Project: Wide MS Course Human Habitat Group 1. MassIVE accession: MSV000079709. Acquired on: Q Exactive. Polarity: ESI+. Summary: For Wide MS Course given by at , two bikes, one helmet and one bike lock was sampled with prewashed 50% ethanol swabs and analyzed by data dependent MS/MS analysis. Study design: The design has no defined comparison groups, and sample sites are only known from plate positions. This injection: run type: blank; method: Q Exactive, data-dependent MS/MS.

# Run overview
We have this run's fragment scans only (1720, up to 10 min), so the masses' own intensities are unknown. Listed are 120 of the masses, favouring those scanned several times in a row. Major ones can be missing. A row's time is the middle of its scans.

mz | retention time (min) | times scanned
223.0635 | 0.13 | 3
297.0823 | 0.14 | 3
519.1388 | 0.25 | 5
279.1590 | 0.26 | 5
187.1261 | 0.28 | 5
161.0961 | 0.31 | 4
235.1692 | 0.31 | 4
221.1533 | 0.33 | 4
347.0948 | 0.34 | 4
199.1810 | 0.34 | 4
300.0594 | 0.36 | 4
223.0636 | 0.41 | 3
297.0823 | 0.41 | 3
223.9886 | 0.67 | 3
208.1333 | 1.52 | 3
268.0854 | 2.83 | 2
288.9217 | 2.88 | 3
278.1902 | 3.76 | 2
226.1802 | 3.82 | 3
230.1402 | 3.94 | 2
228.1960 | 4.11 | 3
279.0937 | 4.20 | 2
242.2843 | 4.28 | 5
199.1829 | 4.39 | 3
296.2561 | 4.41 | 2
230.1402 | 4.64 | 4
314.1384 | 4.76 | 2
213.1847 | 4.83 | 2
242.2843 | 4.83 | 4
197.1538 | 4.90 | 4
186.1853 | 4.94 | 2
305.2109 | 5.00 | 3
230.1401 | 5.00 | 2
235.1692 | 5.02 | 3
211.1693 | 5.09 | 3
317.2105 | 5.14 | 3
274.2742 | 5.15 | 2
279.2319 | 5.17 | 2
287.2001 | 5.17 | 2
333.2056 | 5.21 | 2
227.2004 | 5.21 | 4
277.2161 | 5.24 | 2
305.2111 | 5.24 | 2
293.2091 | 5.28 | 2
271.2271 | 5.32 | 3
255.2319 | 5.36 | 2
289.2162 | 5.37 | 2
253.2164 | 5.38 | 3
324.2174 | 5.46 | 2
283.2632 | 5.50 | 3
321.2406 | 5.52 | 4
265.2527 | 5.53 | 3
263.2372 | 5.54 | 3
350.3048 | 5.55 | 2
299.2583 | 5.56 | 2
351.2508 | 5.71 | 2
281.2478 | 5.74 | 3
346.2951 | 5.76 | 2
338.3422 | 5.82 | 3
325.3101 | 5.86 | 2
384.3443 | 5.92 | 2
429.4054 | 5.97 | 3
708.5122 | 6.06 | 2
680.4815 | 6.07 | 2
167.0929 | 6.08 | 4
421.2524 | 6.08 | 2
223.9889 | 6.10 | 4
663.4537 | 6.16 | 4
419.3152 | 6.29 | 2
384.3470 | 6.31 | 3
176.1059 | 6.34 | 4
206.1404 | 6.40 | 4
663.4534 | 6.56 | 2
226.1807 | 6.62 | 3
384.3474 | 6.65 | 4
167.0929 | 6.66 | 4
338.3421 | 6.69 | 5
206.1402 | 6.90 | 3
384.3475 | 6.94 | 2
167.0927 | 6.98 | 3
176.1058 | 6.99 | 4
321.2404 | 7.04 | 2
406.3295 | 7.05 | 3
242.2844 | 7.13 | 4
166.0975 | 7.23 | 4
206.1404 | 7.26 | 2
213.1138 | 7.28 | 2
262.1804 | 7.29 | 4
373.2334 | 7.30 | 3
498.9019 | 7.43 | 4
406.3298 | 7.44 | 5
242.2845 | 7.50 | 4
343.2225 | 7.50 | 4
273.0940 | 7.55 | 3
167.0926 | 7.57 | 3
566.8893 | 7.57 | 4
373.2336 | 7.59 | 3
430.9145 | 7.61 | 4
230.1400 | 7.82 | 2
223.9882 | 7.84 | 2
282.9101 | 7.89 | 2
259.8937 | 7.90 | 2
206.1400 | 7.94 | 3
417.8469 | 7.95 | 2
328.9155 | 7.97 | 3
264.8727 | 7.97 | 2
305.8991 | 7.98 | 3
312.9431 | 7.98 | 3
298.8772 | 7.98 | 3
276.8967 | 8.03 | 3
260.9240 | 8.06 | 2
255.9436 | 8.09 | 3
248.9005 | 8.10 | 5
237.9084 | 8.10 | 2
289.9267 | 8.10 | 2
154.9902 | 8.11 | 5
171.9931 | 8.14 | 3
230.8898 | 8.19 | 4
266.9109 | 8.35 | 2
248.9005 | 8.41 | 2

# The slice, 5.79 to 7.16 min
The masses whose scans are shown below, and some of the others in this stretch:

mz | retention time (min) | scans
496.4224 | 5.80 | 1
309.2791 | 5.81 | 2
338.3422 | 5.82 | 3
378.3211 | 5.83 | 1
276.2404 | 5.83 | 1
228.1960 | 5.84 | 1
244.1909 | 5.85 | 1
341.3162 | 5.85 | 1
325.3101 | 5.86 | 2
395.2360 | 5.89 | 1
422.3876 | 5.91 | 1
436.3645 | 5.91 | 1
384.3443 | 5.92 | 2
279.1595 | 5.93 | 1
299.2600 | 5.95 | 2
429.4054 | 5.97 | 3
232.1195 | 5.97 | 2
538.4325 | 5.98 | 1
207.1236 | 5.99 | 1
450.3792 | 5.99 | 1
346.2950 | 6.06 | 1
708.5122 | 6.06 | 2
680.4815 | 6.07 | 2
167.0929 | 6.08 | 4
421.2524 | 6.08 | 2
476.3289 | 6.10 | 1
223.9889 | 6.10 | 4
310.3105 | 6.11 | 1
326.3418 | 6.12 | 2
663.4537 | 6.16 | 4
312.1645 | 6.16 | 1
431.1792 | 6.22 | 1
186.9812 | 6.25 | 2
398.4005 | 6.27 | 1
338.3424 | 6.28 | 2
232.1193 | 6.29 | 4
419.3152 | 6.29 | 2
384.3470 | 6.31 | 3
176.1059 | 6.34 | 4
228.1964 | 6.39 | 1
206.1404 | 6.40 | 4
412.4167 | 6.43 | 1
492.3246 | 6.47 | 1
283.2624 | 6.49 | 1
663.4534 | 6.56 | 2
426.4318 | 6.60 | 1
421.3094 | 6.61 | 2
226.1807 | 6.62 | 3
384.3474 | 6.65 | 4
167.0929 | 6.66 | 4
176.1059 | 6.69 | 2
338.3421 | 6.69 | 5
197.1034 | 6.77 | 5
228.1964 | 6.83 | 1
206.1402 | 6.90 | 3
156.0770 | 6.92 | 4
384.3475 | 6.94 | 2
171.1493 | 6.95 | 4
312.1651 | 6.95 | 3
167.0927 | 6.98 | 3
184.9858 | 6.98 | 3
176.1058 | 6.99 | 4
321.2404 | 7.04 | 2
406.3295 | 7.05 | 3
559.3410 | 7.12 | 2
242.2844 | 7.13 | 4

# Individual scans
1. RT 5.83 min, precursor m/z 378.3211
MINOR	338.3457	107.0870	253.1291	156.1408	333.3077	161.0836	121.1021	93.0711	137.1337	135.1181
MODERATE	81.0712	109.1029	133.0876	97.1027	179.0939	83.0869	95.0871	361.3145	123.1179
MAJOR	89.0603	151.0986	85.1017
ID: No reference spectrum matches. No formula scored well. Low-mass fragments fit 151.0986 C7H11N4+, 89.0603 C4H9O2+, 85.1017 C6H13+.

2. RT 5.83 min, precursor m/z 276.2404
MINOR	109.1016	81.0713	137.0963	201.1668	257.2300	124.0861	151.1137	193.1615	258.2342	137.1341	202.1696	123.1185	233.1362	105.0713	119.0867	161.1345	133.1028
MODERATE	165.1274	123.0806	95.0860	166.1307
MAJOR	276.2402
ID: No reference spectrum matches. No formula scored well. Low-mass fragments fit 109.1016 C8H13+, 95.0860 C7H11+.

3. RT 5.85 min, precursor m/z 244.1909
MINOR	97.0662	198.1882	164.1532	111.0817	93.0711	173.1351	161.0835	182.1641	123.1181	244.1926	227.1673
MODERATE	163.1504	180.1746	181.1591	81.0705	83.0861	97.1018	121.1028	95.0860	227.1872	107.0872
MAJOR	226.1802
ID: Likely formula C13H25NO3 ([M+H]+, ion C13H26NO3+). (p = 0.84).
Chance of each structure for C13H25NO3 [M+H]+:
0.13 13-amino-13-oxotridecanoic acid, NC(=O)CCCCCCCCCCCC(=O)O (in silico)
0.03 12-formamidododecanoic acid, O=CNCCCCCCCCCCCC(=O)O
0.84 none of these
Annotated peaks:
81.0705 = C6H9+ (C7H17NO3 lost)
83.0861 = C6H11+ (C7H15NO3 lost)
93.0711 = C7H9+
95.0860 = C7H11+ (C6H15NO3 lost)
97.1018 = C7H13+ (C6H13NO3 lost)
111.0817 = C7H11O+ (C6H15NO2 lost)
123.1181 = C9H15+ (C4H11NO3 lost)
180.1746 = C12H22N+ (CH2O2 + H2O lost)
181.1591 = C12H21O+ (CH5NO2 lost)
226.1802 = C13H24NO2+ (H2O lost)
244.1926 = C13H26NO3+ precursor

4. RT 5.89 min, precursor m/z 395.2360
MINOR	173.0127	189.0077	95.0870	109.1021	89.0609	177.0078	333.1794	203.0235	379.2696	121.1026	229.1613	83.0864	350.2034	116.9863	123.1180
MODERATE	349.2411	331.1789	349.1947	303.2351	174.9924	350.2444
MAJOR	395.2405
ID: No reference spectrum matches. No formula scored well. Losses from the precursor: C2H6O to 349.1947.

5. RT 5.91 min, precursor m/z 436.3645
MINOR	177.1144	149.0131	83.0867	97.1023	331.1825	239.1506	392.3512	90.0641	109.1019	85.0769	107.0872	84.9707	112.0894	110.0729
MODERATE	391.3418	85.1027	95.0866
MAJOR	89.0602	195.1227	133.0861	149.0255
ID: Likely formula C23H46O6 ([M+NH4]+, ion C23H50NO6+). (p = 0.74). Class: Carboxylic acids and derivatives. This scan alone may not settle the call.
Chance of each structure for C23H46O6 [M+NH4]+:
0.10 CCCCCCCCCCCCCCOCCOCCOCCOCCOC=O (in silico)
0.90 none of these
Annotated peaks:
83.0867 = C6H11+
95.0866 = C7H11+
97.1023 = C7H13+
109.1019 = C8H13+
195.1227 = C8H19O5+
239.1506 = C10H23O6+ (C13H27N lost)
391.3418 = C22H47O5+ (CH3NO lost)

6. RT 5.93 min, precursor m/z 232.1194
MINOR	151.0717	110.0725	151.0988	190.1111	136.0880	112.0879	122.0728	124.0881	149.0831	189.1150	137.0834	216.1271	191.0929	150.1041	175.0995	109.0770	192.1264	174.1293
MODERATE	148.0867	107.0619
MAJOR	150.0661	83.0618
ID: Ion formula probably C11H14N5O+. This spectrum alone may not be enough to confirm it. (p = 0.70).
Annotated peaks:
110.0725 = C5H8N3+ (C6H6N2O lost)
136.0880 = C7H10N3+ (C4H4N2O lost)
148.0867 = C8H10N3+ (C3H4N2O lost)
150.0661 = C7H8N3O+ (C4H6N2 lost)
151.0988 = C7H11N4+ (C4H3NO lost)

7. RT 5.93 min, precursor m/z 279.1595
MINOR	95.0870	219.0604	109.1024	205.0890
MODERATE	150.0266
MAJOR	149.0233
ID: Tentatively Dibutyl phthalate, CCCCOC(=O)c1ccccc1C(=O)OCCCC or a related isomer (C16H22O4, [M+H]+). (p = 0.52). Class: Benzene and substituted derivatives.
Annotated peaks:
149.0233 = C8H5O3+ (C8H18O lost)

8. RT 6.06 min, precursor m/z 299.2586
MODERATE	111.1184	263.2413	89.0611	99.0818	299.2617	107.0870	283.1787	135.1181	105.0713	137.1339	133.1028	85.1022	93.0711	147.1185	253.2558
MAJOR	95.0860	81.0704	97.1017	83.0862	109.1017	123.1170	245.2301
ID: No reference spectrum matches. Candidate ion formulas, none certain: C18H35O3+ 0.92. If C18H35O3+: fragments: 137.1339 C10H17+, 135.1181 C10H15+, 123.1170 C9H15+, 109.1017 C8H13+, 97.1017 C7H13+, 95.0860 C7H11+, 93.0711 C7H9+, 85.1022 C6H13+, 83.0862 C6H11+, 81.0704 C6H9+.

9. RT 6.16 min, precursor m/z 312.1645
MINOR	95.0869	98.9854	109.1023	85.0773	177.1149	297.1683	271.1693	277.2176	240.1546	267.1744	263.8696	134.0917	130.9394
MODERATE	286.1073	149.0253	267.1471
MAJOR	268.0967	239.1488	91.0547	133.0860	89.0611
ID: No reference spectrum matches. No formula scored well. Low-mass fragments fit 133.0860 C6H13O3+, 91.0547 C7H7+.

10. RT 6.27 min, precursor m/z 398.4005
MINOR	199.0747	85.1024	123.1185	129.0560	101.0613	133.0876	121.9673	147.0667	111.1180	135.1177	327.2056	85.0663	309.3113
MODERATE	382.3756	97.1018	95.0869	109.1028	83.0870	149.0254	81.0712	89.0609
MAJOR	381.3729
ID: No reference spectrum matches. No formula scored well. Low-mass fragments fit 147.0667 C7H7N4+, 135.1177 C10H15+, 97.1018 C7H13+.

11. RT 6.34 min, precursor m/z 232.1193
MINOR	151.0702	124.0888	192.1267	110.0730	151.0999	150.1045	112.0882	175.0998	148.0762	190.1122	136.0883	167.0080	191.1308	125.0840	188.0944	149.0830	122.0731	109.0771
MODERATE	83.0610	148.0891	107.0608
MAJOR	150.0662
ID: Ion formula probably C11H14N5O+. This spectrum alone may not be enough to confirm it. (p = 0.70).
Annotated peaks:
83.0610 = C4H7N2+ (C7H7N3O lost)
107.0608 = C6H7N2+ (C5H7N3O lost)
112.0882 = C5H10N3+ (C6H4N2O lost)
150.0662 = C7H8N3O+ (C4H6N2 lost)

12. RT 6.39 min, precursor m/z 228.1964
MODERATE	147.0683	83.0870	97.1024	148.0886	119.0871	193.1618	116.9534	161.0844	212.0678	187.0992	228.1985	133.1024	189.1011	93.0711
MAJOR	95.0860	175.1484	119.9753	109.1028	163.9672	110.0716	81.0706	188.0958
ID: Composition C13H26NO2+; not identified further.

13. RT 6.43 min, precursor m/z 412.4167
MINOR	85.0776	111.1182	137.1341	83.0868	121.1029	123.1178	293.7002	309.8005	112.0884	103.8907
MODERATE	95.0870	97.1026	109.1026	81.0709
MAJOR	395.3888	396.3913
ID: Ion formula probably C26H54NO2+. This scan alone may not settle the call.

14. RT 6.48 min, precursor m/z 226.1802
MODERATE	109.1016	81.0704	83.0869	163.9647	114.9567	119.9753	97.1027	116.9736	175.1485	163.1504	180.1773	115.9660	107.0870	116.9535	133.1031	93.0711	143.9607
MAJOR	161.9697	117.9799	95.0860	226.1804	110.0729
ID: Ion formula probably C13H24NO2+. This spectrum alone may not be enough to confirm it. Some main peaks are unassigned, so the spectrum may be mixed.

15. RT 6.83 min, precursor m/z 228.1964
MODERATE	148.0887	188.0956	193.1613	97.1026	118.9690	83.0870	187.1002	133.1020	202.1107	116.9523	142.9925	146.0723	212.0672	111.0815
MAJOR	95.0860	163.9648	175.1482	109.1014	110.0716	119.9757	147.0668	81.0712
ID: Ion formula probably C13H26NO2+.

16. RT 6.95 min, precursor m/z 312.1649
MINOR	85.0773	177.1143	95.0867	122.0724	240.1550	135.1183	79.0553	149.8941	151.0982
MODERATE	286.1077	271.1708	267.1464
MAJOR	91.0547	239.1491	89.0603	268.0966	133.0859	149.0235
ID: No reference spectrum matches. Candidate ion formulas, none certain: C12H26NO8+ 0.51. If right, neutral C12H22O8, [M+NH4]+. If C12H26NO8+: assigned product ions: 239.1491 C10H23O6+, 149.0235 C8H5O3+, 135.1183 C10H15+, 133.0859 C6H13O3+, 95.0867 C7H11+, 91.0547 C7H7+, 89.0603 C4H9O2+, 79.0553 C6H7+.

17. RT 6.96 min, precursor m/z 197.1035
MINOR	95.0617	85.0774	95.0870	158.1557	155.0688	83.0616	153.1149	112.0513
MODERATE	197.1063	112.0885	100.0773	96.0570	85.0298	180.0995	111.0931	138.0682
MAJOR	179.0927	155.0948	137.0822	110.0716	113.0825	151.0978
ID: Likely formula C8H12N4O2 ([M+H]+, ion C8H13N4O2+). (p = 0.87).
Annotated peaks:
83.0616 = C4H7N2+ (C4H6N2O2 lost)
110.0716 = C5H8N3+ (C3H5NO2 lost)
112.0513 = C4H6N3O+ (C4H7NO lost)
113.0825 = C4H9N4+ (C4H4O2 lost)
137.0822 = C6H9N4+ (C2H4O2 lost)
151.0978 = C7H11N4+ (CH2O2 lost)
153.1149 = C7H13N4+ (CO2 lost)
179.0927 = C8H11N4O+ (H2O lost)
197.1063 = C8H13N4O2+ precursor

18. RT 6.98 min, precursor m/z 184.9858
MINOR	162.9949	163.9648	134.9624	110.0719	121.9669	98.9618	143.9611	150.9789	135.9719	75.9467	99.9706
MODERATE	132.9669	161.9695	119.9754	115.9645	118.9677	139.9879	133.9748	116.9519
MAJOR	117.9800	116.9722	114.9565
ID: Likely inorganic or metal-containing ion. (p = 0.80)

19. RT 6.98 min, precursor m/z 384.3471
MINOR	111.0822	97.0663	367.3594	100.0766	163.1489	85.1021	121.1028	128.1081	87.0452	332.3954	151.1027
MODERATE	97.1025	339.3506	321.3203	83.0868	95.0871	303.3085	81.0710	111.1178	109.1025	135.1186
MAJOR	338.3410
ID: Composition C23H46NO3+; not identified further. This scan alone may not settle the call.

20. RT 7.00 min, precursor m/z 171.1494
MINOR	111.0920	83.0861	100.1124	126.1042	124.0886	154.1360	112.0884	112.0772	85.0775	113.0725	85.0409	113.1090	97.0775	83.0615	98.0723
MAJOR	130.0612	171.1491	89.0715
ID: Ion formula probably C9H19N2O+. This spectrum alone may not be enough to confirm it. Some main peaks are unassigned, so the spectrum may be mixed.

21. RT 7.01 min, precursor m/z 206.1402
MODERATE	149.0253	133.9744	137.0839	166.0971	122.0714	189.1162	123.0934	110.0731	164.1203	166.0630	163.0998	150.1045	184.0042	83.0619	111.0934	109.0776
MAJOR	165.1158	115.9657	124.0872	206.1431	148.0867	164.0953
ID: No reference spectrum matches. No formula scored well. Low-mass fragments fit 124.0872 C6H10N3+, 122.0714 C6H8N3+.

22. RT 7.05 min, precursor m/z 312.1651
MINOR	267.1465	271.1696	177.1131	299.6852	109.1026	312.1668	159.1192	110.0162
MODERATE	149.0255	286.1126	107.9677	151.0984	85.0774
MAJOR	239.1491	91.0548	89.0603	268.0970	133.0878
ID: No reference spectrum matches. Candidate ion formulas, none certain: C12H26NO8+ 0.30. Low-mass fragments fit 91.0548 C7H7+, 89.0603 C4H9O2+.

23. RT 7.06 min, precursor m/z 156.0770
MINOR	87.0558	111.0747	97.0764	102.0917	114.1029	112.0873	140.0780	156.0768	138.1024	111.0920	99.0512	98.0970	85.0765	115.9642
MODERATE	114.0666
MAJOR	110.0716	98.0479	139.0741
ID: Likely formula C6H9N3O2 ([M+H]+, ion C6H10N3O2+). (p = 0.80).
Annotated peaks:
87.0558 = C3H7N2O+ (C3H3NO lost)
97.0764 = C5H9N2+ (CHNO2 lost)
110.0716 = C5H8N3+ (CH2O2 lost)
114.0666 = C4H8N3O+ (C2H2O lost)
139.0741 = C6H9N3O+•
156.0768 = C6H10N3O2+ precursor

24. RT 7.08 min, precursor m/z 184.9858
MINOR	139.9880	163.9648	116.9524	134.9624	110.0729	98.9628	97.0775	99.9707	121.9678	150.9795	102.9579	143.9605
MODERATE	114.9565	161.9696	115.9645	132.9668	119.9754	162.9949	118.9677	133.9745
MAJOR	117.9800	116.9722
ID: Likely inorganic or metal-containing ion. (p = 0.80)

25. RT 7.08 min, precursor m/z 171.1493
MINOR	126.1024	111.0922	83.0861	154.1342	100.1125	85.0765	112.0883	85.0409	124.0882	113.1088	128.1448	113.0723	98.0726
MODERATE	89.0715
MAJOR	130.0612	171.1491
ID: Ion formula probably C9H19N2O+. Some main peaks are unassigned, so the spectrum may be mixed.

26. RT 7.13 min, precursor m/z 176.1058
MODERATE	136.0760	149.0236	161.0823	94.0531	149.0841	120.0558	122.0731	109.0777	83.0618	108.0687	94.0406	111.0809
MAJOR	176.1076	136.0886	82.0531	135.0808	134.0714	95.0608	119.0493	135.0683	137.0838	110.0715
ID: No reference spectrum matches. No formula scored well. Low-mass fragments fit 161.0823 C8H9N4+, 136.0760 C8H10NO+, 135.0808 C9H11O+, 134.0714 C7H8N3+, 120.0558 C6H6N3+, 111.0809 C7H11O+, 110.0715 C5H8N3+.

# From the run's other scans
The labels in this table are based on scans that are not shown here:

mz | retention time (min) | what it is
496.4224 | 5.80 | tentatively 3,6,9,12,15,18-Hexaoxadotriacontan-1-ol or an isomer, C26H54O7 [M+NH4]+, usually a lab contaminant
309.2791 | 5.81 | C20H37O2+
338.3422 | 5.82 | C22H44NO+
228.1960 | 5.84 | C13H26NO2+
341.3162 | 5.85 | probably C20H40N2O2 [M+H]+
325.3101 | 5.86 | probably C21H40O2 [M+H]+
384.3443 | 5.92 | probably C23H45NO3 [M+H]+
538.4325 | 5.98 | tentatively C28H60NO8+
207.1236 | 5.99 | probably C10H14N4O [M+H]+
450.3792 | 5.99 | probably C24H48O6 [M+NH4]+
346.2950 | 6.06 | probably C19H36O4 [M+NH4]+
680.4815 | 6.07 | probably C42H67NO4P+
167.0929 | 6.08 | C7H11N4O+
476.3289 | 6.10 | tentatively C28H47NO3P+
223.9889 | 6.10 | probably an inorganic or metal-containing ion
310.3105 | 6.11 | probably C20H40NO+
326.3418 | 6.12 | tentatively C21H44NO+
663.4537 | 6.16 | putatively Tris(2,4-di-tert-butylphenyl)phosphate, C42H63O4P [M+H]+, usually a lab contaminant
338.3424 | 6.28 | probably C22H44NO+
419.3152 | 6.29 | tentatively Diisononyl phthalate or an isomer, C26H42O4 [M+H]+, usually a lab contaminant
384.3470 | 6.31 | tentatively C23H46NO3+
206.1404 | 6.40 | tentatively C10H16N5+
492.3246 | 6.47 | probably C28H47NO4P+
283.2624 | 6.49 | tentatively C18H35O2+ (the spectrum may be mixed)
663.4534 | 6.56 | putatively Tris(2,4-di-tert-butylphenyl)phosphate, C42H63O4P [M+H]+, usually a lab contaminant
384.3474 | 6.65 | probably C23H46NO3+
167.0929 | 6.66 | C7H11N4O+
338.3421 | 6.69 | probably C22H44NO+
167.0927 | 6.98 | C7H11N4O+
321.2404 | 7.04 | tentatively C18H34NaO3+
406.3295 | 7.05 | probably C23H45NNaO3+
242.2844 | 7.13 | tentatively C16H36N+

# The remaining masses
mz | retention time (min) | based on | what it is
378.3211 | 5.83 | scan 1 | not assigned
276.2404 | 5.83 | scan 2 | not assigned
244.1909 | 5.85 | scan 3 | probably C13H25NO3 [M+H]+
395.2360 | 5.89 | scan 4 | not assigned
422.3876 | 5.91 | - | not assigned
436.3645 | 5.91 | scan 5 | probably C23H46O6 [M+NH4]+
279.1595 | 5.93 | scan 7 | tentatively Dibutyl phthalate or an isomer, C16H22O4 [M+H]+, usually a lab contaminant
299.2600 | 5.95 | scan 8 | not assigned
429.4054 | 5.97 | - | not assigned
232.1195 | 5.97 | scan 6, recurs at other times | tentatively C11H14N5O+ (perhaps background, or a peak's tail)
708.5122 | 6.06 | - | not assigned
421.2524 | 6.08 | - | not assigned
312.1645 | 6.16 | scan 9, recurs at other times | not assigned (perhaps background, or a peak's tail)
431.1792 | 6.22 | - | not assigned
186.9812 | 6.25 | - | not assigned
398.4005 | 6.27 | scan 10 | not assigned
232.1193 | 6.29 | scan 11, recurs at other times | tentatively C11H14N5O+ (perhaps background, or a peak's tail)
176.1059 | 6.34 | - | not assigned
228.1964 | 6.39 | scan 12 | probably C13H26NO2+
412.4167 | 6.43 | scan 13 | tentatively C26H54NO2+
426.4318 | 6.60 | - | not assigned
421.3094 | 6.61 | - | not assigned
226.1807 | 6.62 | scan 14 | tentatively C13H24NO2+ (the spectrum may be mixed)
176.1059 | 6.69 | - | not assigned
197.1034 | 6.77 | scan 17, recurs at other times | probably C8H12N4O2 [M+H]+ (perhaps background, or a peak's tail)
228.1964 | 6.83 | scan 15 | tentatively C13H26NO2+
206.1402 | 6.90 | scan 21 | not assigned
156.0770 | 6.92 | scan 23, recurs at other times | probably C6H9N3O2 [M+H]+ (perhaps background, or a peak's tail)
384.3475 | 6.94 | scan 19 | probably C23H46NO3+
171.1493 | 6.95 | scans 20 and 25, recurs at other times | tentatively C9H19N2O+ (the spectrum may be mixed) (perhaps background, or a peak's tail)
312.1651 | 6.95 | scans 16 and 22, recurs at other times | not assigned (perhaps background, or a peak's tail)
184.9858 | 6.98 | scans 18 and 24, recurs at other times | probably an inorganic or metal-containing ion (perhaps background, or a peak's tail)
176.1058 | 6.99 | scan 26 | not assigned
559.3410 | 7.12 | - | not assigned